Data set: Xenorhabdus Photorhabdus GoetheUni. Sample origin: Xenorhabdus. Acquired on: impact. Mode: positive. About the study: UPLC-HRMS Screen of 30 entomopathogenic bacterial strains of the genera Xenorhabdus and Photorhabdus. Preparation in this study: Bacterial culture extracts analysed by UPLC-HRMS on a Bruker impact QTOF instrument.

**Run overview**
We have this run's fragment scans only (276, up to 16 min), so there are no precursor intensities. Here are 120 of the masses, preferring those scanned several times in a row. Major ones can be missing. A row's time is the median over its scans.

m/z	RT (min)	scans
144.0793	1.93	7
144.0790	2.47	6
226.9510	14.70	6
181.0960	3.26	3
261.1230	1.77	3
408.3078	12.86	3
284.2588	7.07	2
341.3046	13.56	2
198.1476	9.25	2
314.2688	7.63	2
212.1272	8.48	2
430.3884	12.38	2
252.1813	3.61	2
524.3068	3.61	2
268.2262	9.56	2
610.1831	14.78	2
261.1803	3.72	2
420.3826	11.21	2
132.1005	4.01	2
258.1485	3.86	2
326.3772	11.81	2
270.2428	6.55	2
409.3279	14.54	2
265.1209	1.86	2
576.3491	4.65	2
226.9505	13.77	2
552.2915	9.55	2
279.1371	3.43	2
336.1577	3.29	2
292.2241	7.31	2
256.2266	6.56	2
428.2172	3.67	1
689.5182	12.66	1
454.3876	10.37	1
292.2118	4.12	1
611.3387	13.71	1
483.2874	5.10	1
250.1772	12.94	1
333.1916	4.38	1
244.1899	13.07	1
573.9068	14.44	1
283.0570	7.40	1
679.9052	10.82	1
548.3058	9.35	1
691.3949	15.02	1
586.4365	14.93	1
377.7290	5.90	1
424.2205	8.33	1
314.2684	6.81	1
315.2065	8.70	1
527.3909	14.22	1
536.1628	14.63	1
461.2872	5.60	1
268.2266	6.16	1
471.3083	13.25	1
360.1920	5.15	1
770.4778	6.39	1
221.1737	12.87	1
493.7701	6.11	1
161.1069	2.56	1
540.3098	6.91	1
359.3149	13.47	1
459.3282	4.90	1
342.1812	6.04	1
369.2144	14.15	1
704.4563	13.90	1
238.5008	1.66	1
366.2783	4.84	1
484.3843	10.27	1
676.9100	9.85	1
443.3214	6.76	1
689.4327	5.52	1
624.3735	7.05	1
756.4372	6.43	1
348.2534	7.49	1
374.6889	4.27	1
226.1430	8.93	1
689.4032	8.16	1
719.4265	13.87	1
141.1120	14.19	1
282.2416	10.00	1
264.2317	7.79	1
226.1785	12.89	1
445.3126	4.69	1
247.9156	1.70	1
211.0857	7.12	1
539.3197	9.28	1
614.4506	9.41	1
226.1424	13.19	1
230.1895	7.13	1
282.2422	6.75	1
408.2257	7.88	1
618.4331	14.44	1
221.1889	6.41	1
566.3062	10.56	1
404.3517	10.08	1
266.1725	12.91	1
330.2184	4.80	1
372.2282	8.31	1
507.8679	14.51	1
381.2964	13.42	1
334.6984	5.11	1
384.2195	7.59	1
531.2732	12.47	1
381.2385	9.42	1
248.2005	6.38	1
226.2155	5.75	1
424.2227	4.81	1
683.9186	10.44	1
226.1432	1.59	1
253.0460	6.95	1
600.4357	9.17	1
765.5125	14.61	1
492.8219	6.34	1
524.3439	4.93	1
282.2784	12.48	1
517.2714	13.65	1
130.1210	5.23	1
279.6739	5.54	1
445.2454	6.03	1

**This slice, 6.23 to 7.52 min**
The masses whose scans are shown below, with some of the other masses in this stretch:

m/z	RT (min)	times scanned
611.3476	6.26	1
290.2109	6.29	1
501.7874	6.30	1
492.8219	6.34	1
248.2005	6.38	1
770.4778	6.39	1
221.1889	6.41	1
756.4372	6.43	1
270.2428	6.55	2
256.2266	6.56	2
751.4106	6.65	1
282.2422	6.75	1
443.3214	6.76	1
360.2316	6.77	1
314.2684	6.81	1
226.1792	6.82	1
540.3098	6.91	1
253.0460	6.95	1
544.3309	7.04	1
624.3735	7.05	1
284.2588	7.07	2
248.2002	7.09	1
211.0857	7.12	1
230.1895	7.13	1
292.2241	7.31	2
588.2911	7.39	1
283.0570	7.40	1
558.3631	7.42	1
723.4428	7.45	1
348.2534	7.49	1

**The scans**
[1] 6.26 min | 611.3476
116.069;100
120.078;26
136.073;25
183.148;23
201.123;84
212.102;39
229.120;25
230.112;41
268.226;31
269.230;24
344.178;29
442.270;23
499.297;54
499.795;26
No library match. No confident formula. Low-mass fragments fit 116.069 C5H10NO2+.

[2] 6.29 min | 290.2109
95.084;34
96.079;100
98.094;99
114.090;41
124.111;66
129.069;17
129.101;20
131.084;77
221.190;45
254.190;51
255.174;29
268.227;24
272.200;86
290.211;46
C18H28NO2+; most likely C18H27NO2 as [M+H]+. No structure assigned.
Annotated peaks:
95.084 = C7H11+
96.079 = C6H10N+
98.094 = C6H12N+
114.090 = C6H12NO+
124.111 = C8H14N+
129.069 = C10H9+
131.084 = C10H11+
221.190 = C15H25O+
254.190 = C18H24N+
255.174 = C18H23O+
272.200 = C18H26NO+
290.211 = precursor

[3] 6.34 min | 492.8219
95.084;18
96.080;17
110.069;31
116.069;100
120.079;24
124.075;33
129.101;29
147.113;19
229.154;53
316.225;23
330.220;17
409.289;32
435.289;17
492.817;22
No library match. No confident formula. Low-mass fragments fit 116.069 C5H10NO2+.

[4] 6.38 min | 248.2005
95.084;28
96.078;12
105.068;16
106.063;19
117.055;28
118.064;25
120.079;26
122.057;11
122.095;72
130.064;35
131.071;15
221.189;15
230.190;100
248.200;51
The ion is C16H26NO+.
Annotated peaks:
95.084 = C7H11+
105.068 = C8H9+
106.063 = C7H8N+
118.064 = C8H8N+
120.079 = C8H10N+
122.057 = C7H8NO+
122.095 = C8H12N+
130.064 = C9H8N+
221.189 = C15H25O+
230.190 = C16H24N+
248.200 = precursor

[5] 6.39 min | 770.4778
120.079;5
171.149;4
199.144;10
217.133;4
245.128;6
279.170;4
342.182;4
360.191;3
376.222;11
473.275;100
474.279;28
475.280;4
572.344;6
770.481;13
C40H64N7O8+; most likely C40H63N7O8 as [M+H]+. No structure assigned.
Annotated peaks:
120.079 = C8H10N+
171.149 = C9H19N2O+
199.144 = C10H19N2O2+
770.481 = precursor
Chance of each structure for C40H63N7O8 [M+H]+:
CC(C)CC(NC(=O)C(Cc1ccccc1)NC(=O)C1CCCN1C(=O)C1CCCN1C(=O)C(NC(=O)C(NC(=O)C(N)C(C)C)C(C)C)C(C)C)C(=O)O (in silico) (0.15)
none of these (0.85)

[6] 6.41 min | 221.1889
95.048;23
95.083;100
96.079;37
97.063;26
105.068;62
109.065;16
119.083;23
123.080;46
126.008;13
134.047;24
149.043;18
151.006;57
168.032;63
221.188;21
The ion is C15H25O+.
Annotated peaks:
95.048 = C6H7O+
95.083 = C7H11+
97.063 = C6H9O+
105.068 = C8H9+
109.065 = C7H9O+
119.083 = C9H11+
123.080 = C8H11O+
221.188 = precursor

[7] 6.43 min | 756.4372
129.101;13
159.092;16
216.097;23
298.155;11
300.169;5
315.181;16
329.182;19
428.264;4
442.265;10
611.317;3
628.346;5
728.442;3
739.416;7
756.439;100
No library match. Tentative formulas, best first: C41H62N3O10+ 0.11. Mass differences fit CO to 728.442.

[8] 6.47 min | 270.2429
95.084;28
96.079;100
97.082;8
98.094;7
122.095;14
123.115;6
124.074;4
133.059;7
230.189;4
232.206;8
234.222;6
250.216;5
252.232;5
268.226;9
C16H32NO2+; most likely C16H31NO2 as [M+H]+. No structure assigned.
Annotated peaks:
95.084 = C7H11+
96.079 = C6H10N+
98.094 = C6H12N+
122.095 = C8H12N+
123.115 = C9H15+
124.074 = C7H10NO+
234.222 = C16H28N+
252.232 = C16H30NO+

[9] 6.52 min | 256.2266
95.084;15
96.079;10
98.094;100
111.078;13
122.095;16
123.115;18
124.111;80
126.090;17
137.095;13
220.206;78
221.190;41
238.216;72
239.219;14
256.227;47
C15H30NO2+; most likely C15H29NO2 as [M+H]+. No structure assigned.
Annotated peaks:
95.084 = C7H11+
96.079 = C6H10N+
98.094 = C6H12N+
111.078 = C7H11O+
122.095 = C8H12N+
123.115 = C9H15+
124.111 = C8H14N+
126.090 = C7H12NO+
137.095 = C9H13O+
220.206 = C15H26N+
221.190 = C15H25O+
238.216 = C15H28NO+
256.227 = precursor

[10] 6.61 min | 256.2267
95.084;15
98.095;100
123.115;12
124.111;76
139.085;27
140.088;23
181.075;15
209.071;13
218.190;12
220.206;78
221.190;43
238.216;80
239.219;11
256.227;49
C15H30NO2+; most likely C15H29NO2 as [M+H]+. No structure assigned.
Annotated peaks:
95.084 = C7H11+
98.095 = C6H12N+
123.115 = C9H15+
124.111 = C8H14N+
220.206 = C15H26N+
221.190 = C15H25O+
238.216 = C15H28NO+
256.227 = precursor

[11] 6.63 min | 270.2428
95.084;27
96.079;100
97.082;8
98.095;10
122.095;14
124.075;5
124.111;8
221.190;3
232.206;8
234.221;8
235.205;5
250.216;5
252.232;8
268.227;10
C16H32NO2+; most likely C16H31NO2 as [M+H]+. No structure assigned.
Annotated peaks:
95.084 = C7H11+
96.079 = C6H10N+
98.095 = C6H12N+
122.095 = C8H12N+
124.075 = C7H10NO+
124.111 = C8H14N+
234.221 = C16H28N+
235.205 = C16H27O+
252.232 = C16H30NO+

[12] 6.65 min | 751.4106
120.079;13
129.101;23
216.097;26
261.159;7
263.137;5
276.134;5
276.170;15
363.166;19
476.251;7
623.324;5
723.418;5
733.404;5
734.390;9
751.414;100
[M+H]+ of Ambactin A (C38H54N8O8); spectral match. CC(C)CC1NC(=O)C(Cc2ccccc2)NC(=O)C(CCC(N)=O)NC(=O)C(CO)NC(=O)C(CCCCN)NC(=O)C(Cc2ccccc2)NC1=O Isomers are not excluded. Compound class: Organic acids and derivatives / Carboxylic acids and derivatives.
Annotated peaks:
120.079 = C8H10N+
129.101 = C6H13N2O+
723.418 = C37H55N8O7+
733.404 = C38H53N8O7+
751.414 = precursor

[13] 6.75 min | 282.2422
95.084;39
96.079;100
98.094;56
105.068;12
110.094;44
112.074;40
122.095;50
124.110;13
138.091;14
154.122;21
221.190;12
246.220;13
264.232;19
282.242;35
The ion is C17H32NO2+.
Annotated peaks:
95.084 = C7H11+
96.079 = C6H10N+
98.094 = C6H12N+
105.068 = C8H9+
110.094 = C7H12N+
112.074 = C6H10NO+
122.095 = C8H12N+
124.110 = C8H14N+
138.091 = C8H12NO+
154.122 = C9H16NO+
221.190 = C15H25O+
246.220 = C17H28N+
264.232 = C17H30NO+
282.242 = precursor

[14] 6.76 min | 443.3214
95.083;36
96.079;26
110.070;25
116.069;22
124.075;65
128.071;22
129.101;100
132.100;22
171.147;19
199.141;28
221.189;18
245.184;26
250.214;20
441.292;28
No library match. No confident formula. Low-mass fragments fit 116.069 C5H10NO2+.

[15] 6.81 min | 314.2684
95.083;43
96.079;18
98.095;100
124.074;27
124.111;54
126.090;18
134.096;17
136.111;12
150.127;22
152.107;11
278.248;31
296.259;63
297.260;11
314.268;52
C18H36NO3+; most likely C18H35NO3 as [M+H]+. No structure assigned.
Annotated peaks:
95.083 = C7H11+
96.079 = C6H10N+
98.095 = C6H12N+
124.074 = C7H10NO+
124.111 = C8H14N+
126.090 = C7H12NO+
134.096 = C9H12N+
136.111 = C9H14N+
150.127 = C10H16N+
152.107 = C9H14NO+
278.248 = C18H32NO+
296.259 = C18H34NO2+
314.268 = precursor

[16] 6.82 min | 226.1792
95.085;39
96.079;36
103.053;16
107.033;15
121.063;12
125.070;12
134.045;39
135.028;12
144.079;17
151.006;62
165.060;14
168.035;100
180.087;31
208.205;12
Best ion formula, uncertain: C13H24NO2+. Some main peaks are unassigned, so the spectrum may be mixed.

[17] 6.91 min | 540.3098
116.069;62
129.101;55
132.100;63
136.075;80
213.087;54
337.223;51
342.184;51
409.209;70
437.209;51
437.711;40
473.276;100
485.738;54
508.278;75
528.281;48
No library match. No confident formula. Mass differences fit CH4O to 508.278. Low-mass fragments fit 116.069 C5H10NO2+.

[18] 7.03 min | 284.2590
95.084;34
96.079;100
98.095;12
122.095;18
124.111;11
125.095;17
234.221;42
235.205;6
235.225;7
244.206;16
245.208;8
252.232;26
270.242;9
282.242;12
C17H34NO2+; most likely C17H33NO2 as [M+H]+. No structure assigned.
Annotated peaks:
95.084 = C7H11+
96.079 = C6H10N+
98.095 = C6H12N+
122.095 = C8H12N+
124.111 = C8H14N+
125.095 = C8H13O+
234.221 = C16H28N+
235.205 = C16H27O+
252.232 = C16H30NO+
270.242 = C16H32NO2+

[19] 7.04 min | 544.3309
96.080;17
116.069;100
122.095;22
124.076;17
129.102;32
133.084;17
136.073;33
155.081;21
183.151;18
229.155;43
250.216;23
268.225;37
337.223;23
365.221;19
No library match. No confident formula. Low-mass fragments fit 116.069 C5H10NO2+.

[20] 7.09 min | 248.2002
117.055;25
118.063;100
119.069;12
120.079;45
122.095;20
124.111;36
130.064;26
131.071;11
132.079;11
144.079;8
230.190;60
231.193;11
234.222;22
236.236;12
The ion is C16H26NO+.
Annotated peaks:
118.063 = C8H8N+
120.079 = C8H10N+
122.095 = C8H12N+
124.111 = C8H14N+
130.064 = C9H8N+
132.079 = C9H10N+
230.190 = C16H24N+

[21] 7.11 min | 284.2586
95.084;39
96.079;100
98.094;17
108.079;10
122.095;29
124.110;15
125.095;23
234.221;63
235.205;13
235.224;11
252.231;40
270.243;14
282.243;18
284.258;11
C17H34NO2+; most likely C17H33NO2 as [M+H]+. No structure assigned.
Annotated peaks:
95.084 = C7H11+
96.079 = C6H10N+
98.094 = C6H12N+
108.079 = C7H10N+
122.095 = C8H12N+
124.110 = C8H14N+
125.095 = C8H13O+
234.221 = C16H28N+
235.205 = C16H27O+
252.231 = C16H30NO+
284.258 = precursor

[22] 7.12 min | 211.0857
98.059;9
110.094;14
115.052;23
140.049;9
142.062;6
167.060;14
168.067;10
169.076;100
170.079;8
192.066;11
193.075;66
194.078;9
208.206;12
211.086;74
Likely 1-acetyl beta carboline, CC(=O)c1nccc2c1[nH]c1ccccc12 (C13H10N2O, [M+H]+). Class: Harmala alkaloids.
Annotated peaks:
115.052 = C9H7+
140.049 = C10H6N+
142.062 = C10H8N+
167.060 = C11H7N2+
169.076 = C11H9N2+
193.075 = C13H9N2+
211.086 = precursor
Chance of each structure for C13H10N2O [M+H]+:
1-acetyl beta carboline, CC(=O)c1nccc2c1[nH]c1ccccc12 (0.90)
none of these (0.10)

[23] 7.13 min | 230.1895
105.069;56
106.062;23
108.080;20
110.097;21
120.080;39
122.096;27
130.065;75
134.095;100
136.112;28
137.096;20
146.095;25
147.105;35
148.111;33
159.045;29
Best ion formula, uncertain: C16H24N+.
Annotated peaks:
105.069 = C8H9+
106.062 = C7H8N+
108.080 = C7H10N+
110.097 = C7H12N+
120.080 = C8H10N+
122.096 = C8H12N+
130.065 = C9H8N+
134.095 = C9H12N+
136.112 = C9H14N+
146.095 = C10H12N+
148.111 = C10H14N+

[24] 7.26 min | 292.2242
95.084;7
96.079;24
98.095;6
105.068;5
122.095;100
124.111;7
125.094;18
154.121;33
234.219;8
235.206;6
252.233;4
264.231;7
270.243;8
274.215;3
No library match. Tentative formulas, best first: C18H30NO2+ 0.87. The first would be C18H29NO2 as [M+H]+. Assuming C18H30NO2+: fragment formulas: 264.231 C17H30NO+, 234.219 C16H28N+, 154.121 C9H16NO+, 125.094 C8H13O+, 124.111 C8H14N+, 122.095 C8H12N+, 105.068 C8H9+, 98.095 C6H12N+, 96.079 C6H10N+, 95.084 C7H11+.

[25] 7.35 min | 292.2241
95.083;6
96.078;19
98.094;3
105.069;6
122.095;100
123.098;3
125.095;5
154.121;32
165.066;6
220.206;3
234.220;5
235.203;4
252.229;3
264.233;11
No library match. Tentative formulas, best first: C18H30NO2+ 0.70. The first would be C18H29NO2 as [M+H]+. Assuming C18H30NO2+: fragment formulas: 264.233 C17H30NO+, 235.203 C16H27O+, 234.220 C16H28N+, 154.121 C9H16NO+, 125.095 C8H13O+, 122.095 C8H12N+, 105.069 C8H9+, 96.078 C6H10N+, 95.083 C7H11+.

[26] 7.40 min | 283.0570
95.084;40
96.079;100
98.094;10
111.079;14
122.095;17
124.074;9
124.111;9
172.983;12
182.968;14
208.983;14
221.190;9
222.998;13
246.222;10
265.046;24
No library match. Tentative formulas, best first: C8H15N2O7S+ 0.24. Mass differences fit H2O to 265.046. Low-mass fragments fit 98.094 C6H12N+.

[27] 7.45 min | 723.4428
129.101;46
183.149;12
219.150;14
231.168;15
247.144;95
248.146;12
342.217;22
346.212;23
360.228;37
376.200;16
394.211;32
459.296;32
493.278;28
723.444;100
C39H59N6O7+; most likely C39H58N6O7 as [M+H]+. No structure assigned.
Annotated peaks:
129.101 = C6H13N2O+
183.149 = C10H19N2O+
231.168 = C11H23N2O3+
493.278 = C28H37N4O4+
723.444 = precursor

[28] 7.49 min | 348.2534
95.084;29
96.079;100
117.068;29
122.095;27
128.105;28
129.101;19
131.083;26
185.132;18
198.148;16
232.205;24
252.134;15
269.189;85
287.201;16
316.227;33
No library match. Tentative formulas, best first: C21H34NO3+ 0.70. Assuming C21H34NO3+: peaks explained: 316.227 C20H30NO2+, 287.201 C19H27O2+, 269.189 C19H25O+, 232.205 C16H26N+, 198.148 C11H20NO2+, 185.132 C14H17+, 131.083 C10H11+, 128.105 C7H14NO+, 122.095 C8H12N+, 117.068 C9H9+, 96.079 C6H10N+, 95.084 C7H11+. Mass differences fit CH4O to 316.227.

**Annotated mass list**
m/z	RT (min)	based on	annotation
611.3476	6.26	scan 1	unassigned
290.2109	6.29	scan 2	probably C18H27NO2 [M+H]+
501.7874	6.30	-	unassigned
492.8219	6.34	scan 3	unassigned
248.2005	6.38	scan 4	C16H26NO+
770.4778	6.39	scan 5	probably C40H63N7O8 [M+H]+
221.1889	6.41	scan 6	C15H25O+
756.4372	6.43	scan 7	unassigned
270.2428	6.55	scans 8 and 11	probably C16H31NO2 [M+H]+
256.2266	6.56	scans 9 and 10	probably C15H29NO2 [M+H]+
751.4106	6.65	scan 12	putatively Ambactin A or an isomer, C38H54N8O8 [M+H]+
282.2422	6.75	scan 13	C17H32NO2+
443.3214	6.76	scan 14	unassigned
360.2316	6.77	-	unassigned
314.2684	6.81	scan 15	probably C18H35NO3 [M+H]+
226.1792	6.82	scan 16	tentatively C13H24NO2+ (the spectrum may be mixed)
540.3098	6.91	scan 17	unassigned
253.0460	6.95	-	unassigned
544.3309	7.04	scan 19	unassigned
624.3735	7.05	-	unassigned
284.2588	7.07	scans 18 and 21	probably C17H33NO2 [M+H]+
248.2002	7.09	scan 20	C16H26NO+
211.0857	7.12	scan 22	likely 1-acetyl beta carboline, C13H10N2O [M+H]+
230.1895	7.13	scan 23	tentatively C16H24N+
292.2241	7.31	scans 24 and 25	unassigned
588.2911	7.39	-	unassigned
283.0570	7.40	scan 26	unassigned
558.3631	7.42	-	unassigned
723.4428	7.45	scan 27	probably C39H58N6O7 [M+H]+
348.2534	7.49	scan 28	unassigned